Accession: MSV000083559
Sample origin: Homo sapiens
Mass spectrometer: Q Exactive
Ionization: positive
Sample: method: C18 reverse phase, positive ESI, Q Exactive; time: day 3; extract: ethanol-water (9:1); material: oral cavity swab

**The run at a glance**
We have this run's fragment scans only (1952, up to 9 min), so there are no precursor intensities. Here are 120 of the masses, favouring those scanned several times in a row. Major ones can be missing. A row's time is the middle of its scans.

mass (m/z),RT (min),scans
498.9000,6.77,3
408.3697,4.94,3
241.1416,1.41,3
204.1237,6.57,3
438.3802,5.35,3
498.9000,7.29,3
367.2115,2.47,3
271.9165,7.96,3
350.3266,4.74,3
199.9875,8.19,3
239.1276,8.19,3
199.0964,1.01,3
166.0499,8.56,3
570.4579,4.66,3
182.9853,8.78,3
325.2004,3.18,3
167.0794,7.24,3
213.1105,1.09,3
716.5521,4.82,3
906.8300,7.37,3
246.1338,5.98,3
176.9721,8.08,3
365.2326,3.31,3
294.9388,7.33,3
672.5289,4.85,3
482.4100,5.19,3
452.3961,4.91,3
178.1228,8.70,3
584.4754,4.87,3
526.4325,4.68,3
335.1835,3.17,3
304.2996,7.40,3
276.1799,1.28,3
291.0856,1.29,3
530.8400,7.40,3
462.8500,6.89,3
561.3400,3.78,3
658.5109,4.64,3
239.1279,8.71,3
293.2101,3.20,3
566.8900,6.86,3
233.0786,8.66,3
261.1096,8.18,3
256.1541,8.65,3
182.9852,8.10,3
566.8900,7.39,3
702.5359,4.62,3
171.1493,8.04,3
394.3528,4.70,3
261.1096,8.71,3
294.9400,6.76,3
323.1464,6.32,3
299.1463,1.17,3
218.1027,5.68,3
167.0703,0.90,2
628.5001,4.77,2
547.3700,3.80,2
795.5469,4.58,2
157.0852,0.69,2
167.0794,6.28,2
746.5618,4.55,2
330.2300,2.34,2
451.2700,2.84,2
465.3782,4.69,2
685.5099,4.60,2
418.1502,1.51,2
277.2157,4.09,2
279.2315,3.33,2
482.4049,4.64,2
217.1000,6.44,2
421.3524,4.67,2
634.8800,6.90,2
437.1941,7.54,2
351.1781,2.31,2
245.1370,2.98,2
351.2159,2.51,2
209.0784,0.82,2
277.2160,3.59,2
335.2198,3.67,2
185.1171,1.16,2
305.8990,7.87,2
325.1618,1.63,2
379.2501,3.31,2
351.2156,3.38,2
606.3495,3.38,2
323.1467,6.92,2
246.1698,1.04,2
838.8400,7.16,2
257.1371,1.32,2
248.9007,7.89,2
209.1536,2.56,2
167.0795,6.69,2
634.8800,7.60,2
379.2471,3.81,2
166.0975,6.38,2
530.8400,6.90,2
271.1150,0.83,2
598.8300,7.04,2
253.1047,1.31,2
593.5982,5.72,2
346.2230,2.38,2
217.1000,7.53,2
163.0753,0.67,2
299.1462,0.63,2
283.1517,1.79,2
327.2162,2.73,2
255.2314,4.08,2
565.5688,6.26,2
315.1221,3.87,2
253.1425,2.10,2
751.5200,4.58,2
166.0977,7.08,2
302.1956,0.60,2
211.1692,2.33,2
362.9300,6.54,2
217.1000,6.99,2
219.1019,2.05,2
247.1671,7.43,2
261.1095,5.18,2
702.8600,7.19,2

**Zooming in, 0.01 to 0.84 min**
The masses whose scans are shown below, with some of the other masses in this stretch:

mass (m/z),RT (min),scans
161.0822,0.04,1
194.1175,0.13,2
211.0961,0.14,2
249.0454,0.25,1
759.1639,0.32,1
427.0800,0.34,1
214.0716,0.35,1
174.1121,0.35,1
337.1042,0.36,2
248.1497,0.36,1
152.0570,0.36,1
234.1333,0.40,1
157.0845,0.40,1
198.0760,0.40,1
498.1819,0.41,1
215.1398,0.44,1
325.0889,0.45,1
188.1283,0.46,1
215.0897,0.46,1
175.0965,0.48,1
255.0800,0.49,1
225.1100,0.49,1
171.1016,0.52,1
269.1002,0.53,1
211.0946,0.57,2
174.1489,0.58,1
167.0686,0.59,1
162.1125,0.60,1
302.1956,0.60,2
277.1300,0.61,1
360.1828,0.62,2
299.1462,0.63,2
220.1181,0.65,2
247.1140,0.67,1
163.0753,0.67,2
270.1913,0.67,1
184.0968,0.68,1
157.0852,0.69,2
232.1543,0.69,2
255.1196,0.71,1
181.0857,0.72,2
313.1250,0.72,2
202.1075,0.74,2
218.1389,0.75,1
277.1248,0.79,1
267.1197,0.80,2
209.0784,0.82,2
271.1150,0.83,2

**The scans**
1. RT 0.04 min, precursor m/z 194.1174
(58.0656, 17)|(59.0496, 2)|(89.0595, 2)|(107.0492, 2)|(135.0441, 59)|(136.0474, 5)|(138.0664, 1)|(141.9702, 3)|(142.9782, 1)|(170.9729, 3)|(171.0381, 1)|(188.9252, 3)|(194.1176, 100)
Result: Tentatively (4-carboxyphenyl)methyl-trimethylazanium, C[N+](C)(C)Cc1ccc(C(=O)O)cc1 or a related isomer (C11H16NO2, [M]+).
Possible structures for C11H16NO2 [M]+ (probability):
- (4-carboxyphenyl)methyl-trimethylazanium, C[N+](C)(C)Cc1ccc(C(=O)O)cc1: 39%
- (3-carboxyphenyl)methyl-trimethylazanium, C[N+](C)(C)Cc1cccc(C(=O)O)c1: 6%
- not listed: 55%
Assigned peaks:
- 58.0656 C3H8N+
- 135.0441 C8H7O2+ (C3H9N lost)
- 194.1176 C11H16NO2+ (precursor)

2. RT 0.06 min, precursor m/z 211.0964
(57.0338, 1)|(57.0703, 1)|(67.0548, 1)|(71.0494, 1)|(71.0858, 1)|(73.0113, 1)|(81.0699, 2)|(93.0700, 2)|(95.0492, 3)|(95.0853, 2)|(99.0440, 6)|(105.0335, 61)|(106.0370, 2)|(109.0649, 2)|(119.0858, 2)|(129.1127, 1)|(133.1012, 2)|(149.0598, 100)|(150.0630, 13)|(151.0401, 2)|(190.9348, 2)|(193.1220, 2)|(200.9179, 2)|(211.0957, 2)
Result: Tentatively 2-(2-Hydroxyethoxy)ethyl benzoate, O=C(OCCOCCO)c1ccccc1 or a related isomer (C11H14O4, [M+H]+). Likely class: Benzene and substituted derivatives.
Possible structures for C11H14O4 [M+H]+ (probability):
- 2-(2-Hydroxyethoxy)ethyl benzoate, O=C(OCCOCCO)c1ccccc1: 44%
- not listed: 56%
Assigned peaks:
- 99.0440 C5H7O2+
- 105.0335 C7H5O+
- 149.0598 C9H9O2+ (C2H6O2 lost)
- 211.0957 C11H15O4+ (precursor)

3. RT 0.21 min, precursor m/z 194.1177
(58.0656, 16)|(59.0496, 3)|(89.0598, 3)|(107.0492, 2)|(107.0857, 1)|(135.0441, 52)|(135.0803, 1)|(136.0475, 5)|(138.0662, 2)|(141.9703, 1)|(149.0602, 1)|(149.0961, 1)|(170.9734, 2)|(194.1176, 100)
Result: Tentatively (4-carboxyphenyl)methyl-trimethylazanium, C[N+](C)(C)Cc1ccc(C(=O)O)cc1 or a related isomer (C11H16NO2, [M]+).
Possible structures for C11H16NO2 [M]+ (probability):
- (4-carboxyphenyl)methyl-trimethylazanium, C[N+](C)(C)Cc1ccc(C(=O)O)cc1: 39%
- (3-carboxyphenyl)methyl-trimethylazanium, C[N+](C)(C)Cc1cccc(C(=O)O)c1: 6%
- not listed: 55%
Assigned peaks:
- 58.0656 C3H8N+
- 59.0496 C3H7O+
- 135.0441 C8H7O2+ (C3H9N lost)
- 194.1176 C11H16NO2+ (precursor)

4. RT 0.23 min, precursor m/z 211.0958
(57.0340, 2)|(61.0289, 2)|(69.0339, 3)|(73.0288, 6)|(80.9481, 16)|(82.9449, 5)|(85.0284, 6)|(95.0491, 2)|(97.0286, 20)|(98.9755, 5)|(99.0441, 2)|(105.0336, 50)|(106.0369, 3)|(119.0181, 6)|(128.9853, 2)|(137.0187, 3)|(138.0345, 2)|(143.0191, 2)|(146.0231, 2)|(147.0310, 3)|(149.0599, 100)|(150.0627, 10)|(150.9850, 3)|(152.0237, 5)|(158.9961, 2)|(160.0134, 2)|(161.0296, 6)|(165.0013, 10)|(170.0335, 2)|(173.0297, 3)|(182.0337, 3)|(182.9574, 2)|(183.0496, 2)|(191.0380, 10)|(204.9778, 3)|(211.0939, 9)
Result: C11H15O4+; most likely C11H14O4 as [M+H]+. No structure assigned.
Possible structures for C11H14O4 [M+H]+ (probability):
- 2-(2-Hydroxyethoxy)ethyl benzoate, O=C(OCCOCCO)c1ccccc1: 21%
- not listed: 79%
Assigned peaks:
- 73.0288 C3H5O2+
- 85.0284 C4H5O2+
- 97.0286 C5H5O2+
- 105.0336 C7H5O+
- 149.0599 C9H9O2+ (C2H6O2 lost)

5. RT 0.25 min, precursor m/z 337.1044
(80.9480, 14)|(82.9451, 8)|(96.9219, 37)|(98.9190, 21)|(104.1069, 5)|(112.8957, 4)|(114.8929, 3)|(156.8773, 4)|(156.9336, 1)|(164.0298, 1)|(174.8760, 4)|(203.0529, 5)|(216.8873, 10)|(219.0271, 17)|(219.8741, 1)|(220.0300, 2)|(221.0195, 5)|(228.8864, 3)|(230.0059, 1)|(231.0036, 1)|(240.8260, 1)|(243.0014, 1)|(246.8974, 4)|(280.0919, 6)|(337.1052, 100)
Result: Ion formula probably C18H18NaO5+.

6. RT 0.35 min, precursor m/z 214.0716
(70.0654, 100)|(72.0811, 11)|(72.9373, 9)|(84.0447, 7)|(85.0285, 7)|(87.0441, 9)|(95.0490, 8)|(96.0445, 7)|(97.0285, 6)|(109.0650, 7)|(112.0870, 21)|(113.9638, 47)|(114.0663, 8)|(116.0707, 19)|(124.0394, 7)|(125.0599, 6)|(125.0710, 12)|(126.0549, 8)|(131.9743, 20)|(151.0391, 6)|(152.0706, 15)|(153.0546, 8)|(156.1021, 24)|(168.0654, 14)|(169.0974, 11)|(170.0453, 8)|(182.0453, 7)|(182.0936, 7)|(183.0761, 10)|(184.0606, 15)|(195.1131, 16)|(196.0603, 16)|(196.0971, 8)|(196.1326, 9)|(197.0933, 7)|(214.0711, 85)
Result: Ion formula C9H12NO5+; adduct and structure open. This scan alone may not settle the call.
Assigned peaks:
- 70.0654 C4H8N+
- 84.0447 C4H6NO+
- 85.0285 C4H5O2+
- 87.0441 C4H7O2+
- 95.0490 C6H7O+
- 96.0445 C5H6NO+
- 97.0285 C5H5O2+
- 109.0650 C7H9O+
- 116.0707 C5H10NO2+ (C4H2O3 lost)
- 124.0394 C6H6NO2+ (C3H6O3 lost)
- 125.0599 C7H9O2+ (C2H3NO3 lost)
- 126.0549 C6H8NO2+ (C3H4O3 lost)
- 151.0391 C8H7O3+ (CH5NO2 lost)
- 152.0706 C8H10NO2+ (CH2O3 lost)
- 153.0546 C8H9O3+ (CH3NO2 lost)
- 168.0654 C8H10NO3+ (CH2O2 lost)
- 170.0453 C7H8NO4+ (C2H4O lost)
- 182.0453 C8H8NO4+ (CH4O lost)
- 184.0606 C8H10NO4+ (CH2O lost)
- 196.0603 C9H10NO4+ (H2O lost)
- 214.0711 C9H12NO5+ (precursor)

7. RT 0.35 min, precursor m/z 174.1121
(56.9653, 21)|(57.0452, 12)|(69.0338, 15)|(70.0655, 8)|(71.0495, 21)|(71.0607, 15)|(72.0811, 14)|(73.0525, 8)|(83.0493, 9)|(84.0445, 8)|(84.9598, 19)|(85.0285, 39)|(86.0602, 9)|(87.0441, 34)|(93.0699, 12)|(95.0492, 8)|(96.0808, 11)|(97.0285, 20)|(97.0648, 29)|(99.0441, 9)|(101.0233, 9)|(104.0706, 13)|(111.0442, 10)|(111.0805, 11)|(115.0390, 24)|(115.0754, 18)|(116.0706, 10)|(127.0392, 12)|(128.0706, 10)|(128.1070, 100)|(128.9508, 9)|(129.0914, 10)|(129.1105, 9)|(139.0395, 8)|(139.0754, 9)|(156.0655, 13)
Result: C8H16NO3+; most likely C8H15NO3 as [M+H]+. No structure assigned.
Assigned peaks:
- 69.0338 C4H5O+
- 70.0655 C4H8N+
- 71.0495 C4H7O+
- 72.0811 C4H10N+
- 83.0493 C5H7O+ (C3H9NO2 lost)
- 84.0445 C4H6NO+ (C4H10O2 lost)
- 85.0285 C4H5O2+ (C4H11NO lost)
- 86.0602 C4H8NO+ (C4H8O2 lost)
- 87.0441 C4H7O2+ (C4H9NO lost)
- 93.0699 C7H9+
- 95.0492 C6H7O+
- 96.0808 C6H10N+ (C2H6O3 lost)
- 97.0285 C5H5O2+
- 97.0648 C6H9O+ (C2H7NO2 lost)
- 99.0441 C5H7O2+ (C3H9NO lost)
- 101.0233 C4H5O3+ (C4H11N lost)
- 104.0706 C4H10NO2+ (C4H6O lost)
- 111.0442 C6H7O2+
- 111.0805 C7H11O+ (CH5NO2 lost)
- 115.0390 C5H7O3+ (C3H9N lost)
- 115.0754 C6H11O2+ (C2H5NO lost)
- 116.0706 C5H10NO2+ (C3H6O lost)
- 128.0706 C6H10NO2+ (C2H6O lost)
- 128.1070 C7H14NO+ (CH2O2 lost)
- 129.0914 C7H13O2+ (CH3NO lost)
- 139.0754 C8H11O2+ (H2O + NH3 lost)

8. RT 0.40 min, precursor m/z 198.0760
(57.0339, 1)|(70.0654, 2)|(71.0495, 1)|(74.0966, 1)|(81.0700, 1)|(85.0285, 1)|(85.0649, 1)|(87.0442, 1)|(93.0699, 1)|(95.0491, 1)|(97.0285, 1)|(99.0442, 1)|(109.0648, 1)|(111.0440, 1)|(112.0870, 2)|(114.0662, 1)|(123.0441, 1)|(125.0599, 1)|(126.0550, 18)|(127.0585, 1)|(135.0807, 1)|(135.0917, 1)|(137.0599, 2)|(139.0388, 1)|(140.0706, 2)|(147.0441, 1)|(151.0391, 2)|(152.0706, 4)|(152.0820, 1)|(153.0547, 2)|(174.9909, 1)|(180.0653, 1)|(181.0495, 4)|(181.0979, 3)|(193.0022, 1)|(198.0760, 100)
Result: Ion formula C9H12NO4+; adduct and structure open.
Assigned peaks:
- 70.0654 C4H8N+
- 85.0285 C4H5O2+
- 85.0649 C5H9O+
- 95.0491 C6H7O+
- 109.0648 C7H9O+ (C2H3NO3 lost)
- 111.0440 C6H7O2+ (C3H5NO2 lost)
- 123.0441 C7H7O2+ (C2H5NO2 lost)
- 125.0599 C7H9O2+ (C2H3NO2 lost)
- 126.0550 C6H8NO2+ (C3H4O2 lost)
- 137.0599 C8H9O2+ (CH3NO2 lost)
- 139.0388 C7H7O3+ (C2H5NO lost)
- 140.0706 C7H10NO2+ (C2H2O2 lost)
- 151.0391 C8H7O3+ (CH5NO lost)
- 152.0706 C8H10NO2+ (CH2O2 lost)
- 153.0547 C8H9O3+ (CH3NO lost)
- 181.0495 C9H9O4+ (NH3 lost)
- 198.0760 C9H12NO4+ (precursor)

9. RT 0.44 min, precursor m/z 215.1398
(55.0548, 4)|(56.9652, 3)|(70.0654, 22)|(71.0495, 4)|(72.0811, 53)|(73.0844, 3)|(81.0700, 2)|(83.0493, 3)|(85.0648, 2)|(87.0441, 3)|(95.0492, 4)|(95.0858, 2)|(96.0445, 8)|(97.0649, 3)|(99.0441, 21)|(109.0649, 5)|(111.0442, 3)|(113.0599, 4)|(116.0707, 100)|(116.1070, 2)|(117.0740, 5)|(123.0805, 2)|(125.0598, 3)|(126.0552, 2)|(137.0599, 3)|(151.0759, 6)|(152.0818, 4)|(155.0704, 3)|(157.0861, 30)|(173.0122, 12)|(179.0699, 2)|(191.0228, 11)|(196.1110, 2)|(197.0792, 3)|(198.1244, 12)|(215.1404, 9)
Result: C10H19N2O3+; most likely C10H18N2O3 as [M+H]+. No structure assigned. Likely class: Carboxylic acids and derivatives.
Assigned peaks:
- 55.0548 C4H7+
- 70.0654 C4H8N+
- 72.0811 C4H10N+
- 95.0492 C6H7O+
- 96.0445 C5H6NO+
- 99.0441 C5H7O2+
- 109.0649 C7H9O+
- 116.0707 C5H10NO2+ (C5H9NO lost)
- 151.0759 C9H11O2+
- 157.0861 C8H13O3+ (C2H6N2 lost)
- 215.1404 C10H19N2O3+ (precursor)

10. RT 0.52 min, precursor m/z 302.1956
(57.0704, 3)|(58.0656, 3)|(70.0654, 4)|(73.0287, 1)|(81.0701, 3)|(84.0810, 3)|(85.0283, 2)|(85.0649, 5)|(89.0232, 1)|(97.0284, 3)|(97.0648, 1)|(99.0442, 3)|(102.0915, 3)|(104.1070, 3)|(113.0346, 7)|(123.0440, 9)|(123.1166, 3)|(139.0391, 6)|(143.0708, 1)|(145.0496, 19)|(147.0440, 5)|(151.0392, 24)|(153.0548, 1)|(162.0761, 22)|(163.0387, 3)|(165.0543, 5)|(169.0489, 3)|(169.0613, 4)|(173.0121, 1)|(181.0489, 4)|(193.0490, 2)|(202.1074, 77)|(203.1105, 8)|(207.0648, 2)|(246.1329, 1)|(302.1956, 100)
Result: Ion formula probably C15H28NO5+.
Possible structures for C15H27NO5 [M+H]+ (probability):
- CC1(C)CC(O)CC(C)(C)N1CCOC(=O)CCC(=O)O: 22%
- CC1(C)CC(O)CC(C)(C)N1CCOC(=O)CCOC=O: 8%
- not listed: 70%
Assigned peaks:
- 57.0704 C4H9+
- 70.0654 C4H8N+
- 84.0810 C5H10N+
- 85.0649 C5H9O+
- 99.0442 C5H7O2+
- 104.1070 C5H14NO+
- 123.0440 C7H7O2+
- 139.0391 C7H7O3+
- 145.0496 C6H9O4+
- 147.0440 C9H7O2+
- 151.0392 C8H7O3+
- 162.0761 C6H12NO4+
- 165.0543 C9H9O3+
- 202.1074 C9H16NO4+
- 302.1956 C15H28NO5+ (precursor)

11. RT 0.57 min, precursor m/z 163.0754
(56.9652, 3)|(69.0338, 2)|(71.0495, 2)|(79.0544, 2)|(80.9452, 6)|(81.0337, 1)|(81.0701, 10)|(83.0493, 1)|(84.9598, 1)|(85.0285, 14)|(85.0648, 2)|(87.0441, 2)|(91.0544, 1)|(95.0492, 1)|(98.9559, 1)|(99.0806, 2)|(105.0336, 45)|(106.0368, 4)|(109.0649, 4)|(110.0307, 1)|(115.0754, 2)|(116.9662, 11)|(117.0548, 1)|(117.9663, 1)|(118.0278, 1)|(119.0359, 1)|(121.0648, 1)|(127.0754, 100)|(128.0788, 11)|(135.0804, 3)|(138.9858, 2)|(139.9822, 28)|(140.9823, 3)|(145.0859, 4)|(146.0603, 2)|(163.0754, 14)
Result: C10H11O2+; most likely C10H10O2 as [M+H]+. No structure assigned.

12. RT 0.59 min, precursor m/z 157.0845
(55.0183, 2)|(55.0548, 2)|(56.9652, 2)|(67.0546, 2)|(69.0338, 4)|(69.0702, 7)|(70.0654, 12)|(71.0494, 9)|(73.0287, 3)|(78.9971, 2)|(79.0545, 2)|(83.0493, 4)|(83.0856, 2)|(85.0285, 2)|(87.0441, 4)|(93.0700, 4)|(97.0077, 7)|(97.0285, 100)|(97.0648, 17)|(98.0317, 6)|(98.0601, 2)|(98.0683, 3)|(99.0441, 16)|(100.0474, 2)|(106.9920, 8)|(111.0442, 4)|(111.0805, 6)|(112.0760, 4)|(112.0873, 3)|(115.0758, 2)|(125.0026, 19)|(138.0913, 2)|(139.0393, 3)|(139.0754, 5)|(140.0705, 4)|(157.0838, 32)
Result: Fragments with one fitting formula: 111.0805 C7H11O+, 99.0441 C5H7O2+, 97.0648 C6H9O+, 97.0285 C5H5O2+, 71.0494 C4H7O+, 69.0702 C5H9+. Formula: undetermined. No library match.

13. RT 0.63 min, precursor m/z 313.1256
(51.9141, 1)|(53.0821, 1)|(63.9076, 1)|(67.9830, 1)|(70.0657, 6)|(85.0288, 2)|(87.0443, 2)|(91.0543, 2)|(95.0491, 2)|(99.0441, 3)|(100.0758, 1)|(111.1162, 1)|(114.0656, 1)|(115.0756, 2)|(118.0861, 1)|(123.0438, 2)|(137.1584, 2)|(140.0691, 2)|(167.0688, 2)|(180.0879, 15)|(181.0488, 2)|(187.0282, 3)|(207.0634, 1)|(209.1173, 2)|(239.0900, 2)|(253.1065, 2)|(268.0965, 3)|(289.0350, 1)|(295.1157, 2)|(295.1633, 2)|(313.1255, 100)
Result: Precursor loses H2O to 295.1157, C6H10O4 to 167.0688. Fragments with one fitting formula: 118.0861 C5H12NO2+, 115.0756 C6H11O2+, 114.0656 C4H8N3O+, 111.1162 C8H15+, 100.0758 C5H10NO+, 99.0441 C5H7O2+, 91.0543 C7H7+, 87.0443 C4H7O2+, 85.0288 C4H5O2+, 70.0657 C4H8N+. Often a marker: 70.0657 (proline immonium); isomers are possible. Candidate ion formulas, none certain: C11H17N6O5+, score 0.16. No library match.

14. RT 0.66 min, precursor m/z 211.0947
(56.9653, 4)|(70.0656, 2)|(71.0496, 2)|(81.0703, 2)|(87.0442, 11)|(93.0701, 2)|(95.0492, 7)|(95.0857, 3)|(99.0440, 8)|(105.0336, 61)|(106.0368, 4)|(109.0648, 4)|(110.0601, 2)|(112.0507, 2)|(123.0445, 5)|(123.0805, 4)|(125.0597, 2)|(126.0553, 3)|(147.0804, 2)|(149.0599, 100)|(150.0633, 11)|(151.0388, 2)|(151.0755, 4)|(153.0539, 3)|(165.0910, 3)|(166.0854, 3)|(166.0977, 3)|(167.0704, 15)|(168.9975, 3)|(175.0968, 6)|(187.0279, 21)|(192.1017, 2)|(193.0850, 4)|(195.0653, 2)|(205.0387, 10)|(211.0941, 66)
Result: Ion formula probably C9H16NaO4+. This ion alone may not settle the call.

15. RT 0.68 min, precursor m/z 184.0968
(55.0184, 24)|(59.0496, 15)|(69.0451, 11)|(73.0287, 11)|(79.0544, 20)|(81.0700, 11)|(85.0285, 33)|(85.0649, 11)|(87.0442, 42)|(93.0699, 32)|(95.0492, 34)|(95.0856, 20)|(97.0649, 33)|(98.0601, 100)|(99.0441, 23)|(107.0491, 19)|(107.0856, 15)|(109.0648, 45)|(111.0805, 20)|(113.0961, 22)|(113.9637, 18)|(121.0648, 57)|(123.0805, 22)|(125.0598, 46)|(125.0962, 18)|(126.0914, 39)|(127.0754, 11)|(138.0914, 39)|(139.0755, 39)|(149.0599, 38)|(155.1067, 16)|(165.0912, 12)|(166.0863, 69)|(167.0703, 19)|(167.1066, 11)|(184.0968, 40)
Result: Ion formula C9H14NO3+; adduct and structure open.
Assigned peaks:
- 55.0184 C3H3O+
- 59.0496 C3H7O+
- 73.0287 C3H5O2+
- 79.0544 C6H7+
- 81.0700 C6H9+
- 85.0285 C4H5O2+ (C5H9NO lost)
- 85.0649 C5H9O+ (C4H5NO2 lost)
- 87.0442 C4H7O2+ (C5H7NO lost)
- 93.0699 C7H9+ (C2H5NO3 lost)
- 95.0492 C6H7O+ (C3H7NO2 lost)
- 95.0856 C7H11+ (C2H3NO3 lost)
- 97.0649 C6H9O+ (C3H5NO2 lost)
- 98.0601 C5H8NO+ (C4H6O2 lost)
- 99.0441 C5H7O2+ (C4H7NO lost)
- 107.0491 C7H7O+ (C2H7NO2 lost)
- 107.0856 C8H11+ (CH3NO3 lost)
- 109.0648 C7H9O+ (C2H5NO2 lost)
- 111.0805 C7H11O+ (C2H3NO2 lost)
- 113.0961 C7H13O+ (C2HNO2 lost)
- 121.0648 C8H9O+ (CH5NO2 lost)
- 125.0598 C7H9O2+ (C2H5NO lost)
- 125.0962 C8H13O+ (CHNO2 lost)
- 126.0914 C7H12NO+ (C2H2O2 lost)
- 127.0754 C7H11O2+ (C2H3NO lost)
- 138.0914 C8H12NO+ (CH2O2 lost)
- 139.0755 C8H11O2+ (CH3NO lost)
- 149.0599 C9H9O2+ (H2O + NH3 lost)
- 166.0863 C9H12NO2+ (H2O lost)
- 167.0703 C9H11O3+ (NH3 lost)
- 184.0968 C9H14NO3+ (precursor)

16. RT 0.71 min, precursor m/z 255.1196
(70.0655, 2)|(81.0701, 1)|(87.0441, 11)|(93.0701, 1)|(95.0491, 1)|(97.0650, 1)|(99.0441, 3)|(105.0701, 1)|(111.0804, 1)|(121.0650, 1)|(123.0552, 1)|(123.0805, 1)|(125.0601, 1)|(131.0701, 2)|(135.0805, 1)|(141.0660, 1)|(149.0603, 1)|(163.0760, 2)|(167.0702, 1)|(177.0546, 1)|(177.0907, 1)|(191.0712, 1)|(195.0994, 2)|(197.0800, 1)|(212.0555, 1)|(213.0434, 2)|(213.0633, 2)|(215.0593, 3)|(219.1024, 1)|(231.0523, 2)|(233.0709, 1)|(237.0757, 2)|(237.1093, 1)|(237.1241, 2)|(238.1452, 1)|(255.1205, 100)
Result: Precursor loses C2H4O2 to 195.0994. Fragments with one fitting formula: 105.0701 C8H9+, 99.0441 C5H7O2+, 97.0650 C6H9O+, 93.0701 C7H9+, 87.0441 C4H7O2+, 81.0701 C6H9+. Formula: undetermined. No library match.

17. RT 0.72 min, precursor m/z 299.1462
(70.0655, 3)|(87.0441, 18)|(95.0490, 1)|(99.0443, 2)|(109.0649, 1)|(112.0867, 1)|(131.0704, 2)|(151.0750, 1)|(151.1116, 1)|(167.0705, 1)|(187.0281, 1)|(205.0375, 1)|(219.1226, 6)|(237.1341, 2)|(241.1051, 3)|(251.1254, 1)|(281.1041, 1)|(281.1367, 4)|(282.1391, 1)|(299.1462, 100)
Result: Precursor loses H2O to 281.1367. Fragments with one fitting formula: 131.0704 C6H11O3+, 109.0649 C7H9O+, 99.0443 C5H7O2+, 87.0441 C4H7O2+, 70.0655 C4H8N+. Often a marker: 70.0655 (proline immonium); isomers are possible. Formula: undetermined. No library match.

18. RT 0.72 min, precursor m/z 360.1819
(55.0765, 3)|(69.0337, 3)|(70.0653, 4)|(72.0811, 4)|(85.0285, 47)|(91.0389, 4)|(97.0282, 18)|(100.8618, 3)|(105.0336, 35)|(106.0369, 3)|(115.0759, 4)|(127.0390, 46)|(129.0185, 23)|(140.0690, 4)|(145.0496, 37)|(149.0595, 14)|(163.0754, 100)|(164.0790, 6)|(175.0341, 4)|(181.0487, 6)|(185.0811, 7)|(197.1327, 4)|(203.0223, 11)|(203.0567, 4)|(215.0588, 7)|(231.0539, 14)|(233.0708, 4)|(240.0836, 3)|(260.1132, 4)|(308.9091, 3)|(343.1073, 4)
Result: Ion formula probably C20H26NO5+. This scan alone may not settle the call.
Assigned peaks:
- 72.0811 C4H10N+
- 85.0285 C4H5O2+
- 91.0389 C3H7O3+
- 97.0282 C5H5O2+
- 105.0336 C7H5O+
- 127.0390 C6H7O3+
- 129.0185 C5H5O4+
- 145.0496 C6H9O4+
- 149.0595 C9H9O2+
- 163.0754 C10H11O2+
- 181.0487 C9H9O4+
- 185.0811 C9H13O4+
- 231.0539 C12H9NO4+•

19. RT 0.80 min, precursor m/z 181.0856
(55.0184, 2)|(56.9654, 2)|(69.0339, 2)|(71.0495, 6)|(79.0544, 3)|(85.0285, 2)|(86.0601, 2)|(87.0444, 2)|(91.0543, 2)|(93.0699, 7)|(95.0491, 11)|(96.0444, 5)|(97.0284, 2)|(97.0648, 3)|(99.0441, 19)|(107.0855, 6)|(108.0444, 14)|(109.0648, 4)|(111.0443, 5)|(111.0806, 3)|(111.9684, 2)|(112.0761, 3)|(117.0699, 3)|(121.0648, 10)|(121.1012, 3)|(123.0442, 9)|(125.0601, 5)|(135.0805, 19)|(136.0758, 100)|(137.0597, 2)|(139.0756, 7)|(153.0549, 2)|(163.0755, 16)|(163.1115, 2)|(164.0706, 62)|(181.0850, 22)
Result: Ion formula C10H13O3+; adduct and structure open. This scan alone may not settle the call. Much of the strong signal is not assigned to this ion.

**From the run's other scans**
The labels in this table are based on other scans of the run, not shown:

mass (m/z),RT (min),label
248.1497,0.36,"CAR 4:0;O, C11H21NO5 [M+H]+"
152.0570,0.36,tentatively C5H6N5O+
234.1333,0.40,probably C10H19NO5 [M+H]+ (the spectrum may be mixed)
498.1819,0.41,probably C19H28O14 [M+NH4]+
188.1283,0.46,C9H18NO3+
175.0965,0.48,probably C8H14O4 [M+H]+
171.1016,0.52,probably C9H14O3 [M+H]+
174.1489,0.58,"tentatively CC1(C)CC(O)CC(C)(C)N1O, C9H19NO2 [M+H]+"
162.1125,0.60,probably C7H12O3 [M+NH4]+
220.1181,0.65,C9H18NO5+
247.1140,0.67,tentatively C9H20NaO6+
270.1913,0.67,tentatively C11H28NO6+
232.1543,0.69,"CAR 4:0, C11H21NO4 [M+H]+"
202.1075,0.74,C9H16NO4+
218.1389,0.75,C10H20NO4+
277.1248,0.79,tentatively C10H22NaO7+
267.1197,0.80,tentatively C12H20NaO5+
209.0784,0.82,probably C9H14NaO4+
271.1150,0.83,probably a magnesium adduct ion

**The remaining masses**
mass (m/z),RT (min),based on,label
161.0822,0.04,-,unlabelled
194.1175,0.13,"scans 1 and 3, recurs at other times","tentatively (4-carboxyphenyl)methyl-trimethylazanium or an isomer, C11H16NO2 [M]+, usually a lab contaminant (perhaps background, or a peak's tail)"
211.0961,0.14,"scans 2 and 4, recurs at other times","tentatively 2-(2-Hydroxyethoxy)ethyl benzoate or an isomer, C11H14O4 [M+H]+, usually a lab contaminant (perhaps background, or a peak's tail)"
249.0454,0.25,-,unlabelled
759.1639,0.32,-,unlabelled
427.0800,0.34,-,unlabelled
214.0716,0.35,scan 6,probably C9H12NO5+
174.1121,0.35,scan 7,probably C8H15NO3 [M+H]+
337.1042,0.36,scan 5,tentatively C18H18NaO5+
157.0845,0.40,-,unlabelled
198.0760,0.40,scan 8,C9H12NO4+
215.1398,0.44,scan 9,probably C10H18N2O3 [M+H]+
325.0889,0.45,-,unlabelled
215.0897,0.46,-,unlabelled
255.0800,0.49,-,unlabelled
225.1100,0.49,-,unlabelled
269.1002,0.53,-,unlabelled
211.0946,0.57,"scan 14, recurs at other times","tentatively C9H16NaO4+ (perhaps background, or a peak's tail)"
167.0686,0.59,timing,probably [M+Na]+ of the molecule that gives 162.1125 (C7H12O3)
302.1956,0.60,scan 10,tentatively C15H28NO5+
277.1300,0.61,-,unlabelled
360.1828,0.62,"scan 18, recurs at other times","tentatively C20H26NO5+ (perhaps background, or a peak's tail)"
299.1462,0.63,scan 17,unlabelled
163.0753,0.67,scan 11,probably C10H10O2 [M+H]+
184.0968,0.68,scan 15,C9H14NO3+
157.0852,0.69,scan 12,unlabelled
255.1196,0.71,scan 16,unlabelled
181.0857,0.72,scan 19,probably C10H13O3+ (the spectrum may be mixed)
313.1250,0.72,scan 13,unlabelled

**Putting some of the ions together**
- At 0.60 min, 2 masses probably come from one molecule, C7H12O3: 162.1125 [M+NH4]+ and 167.0686 [M+Na]+.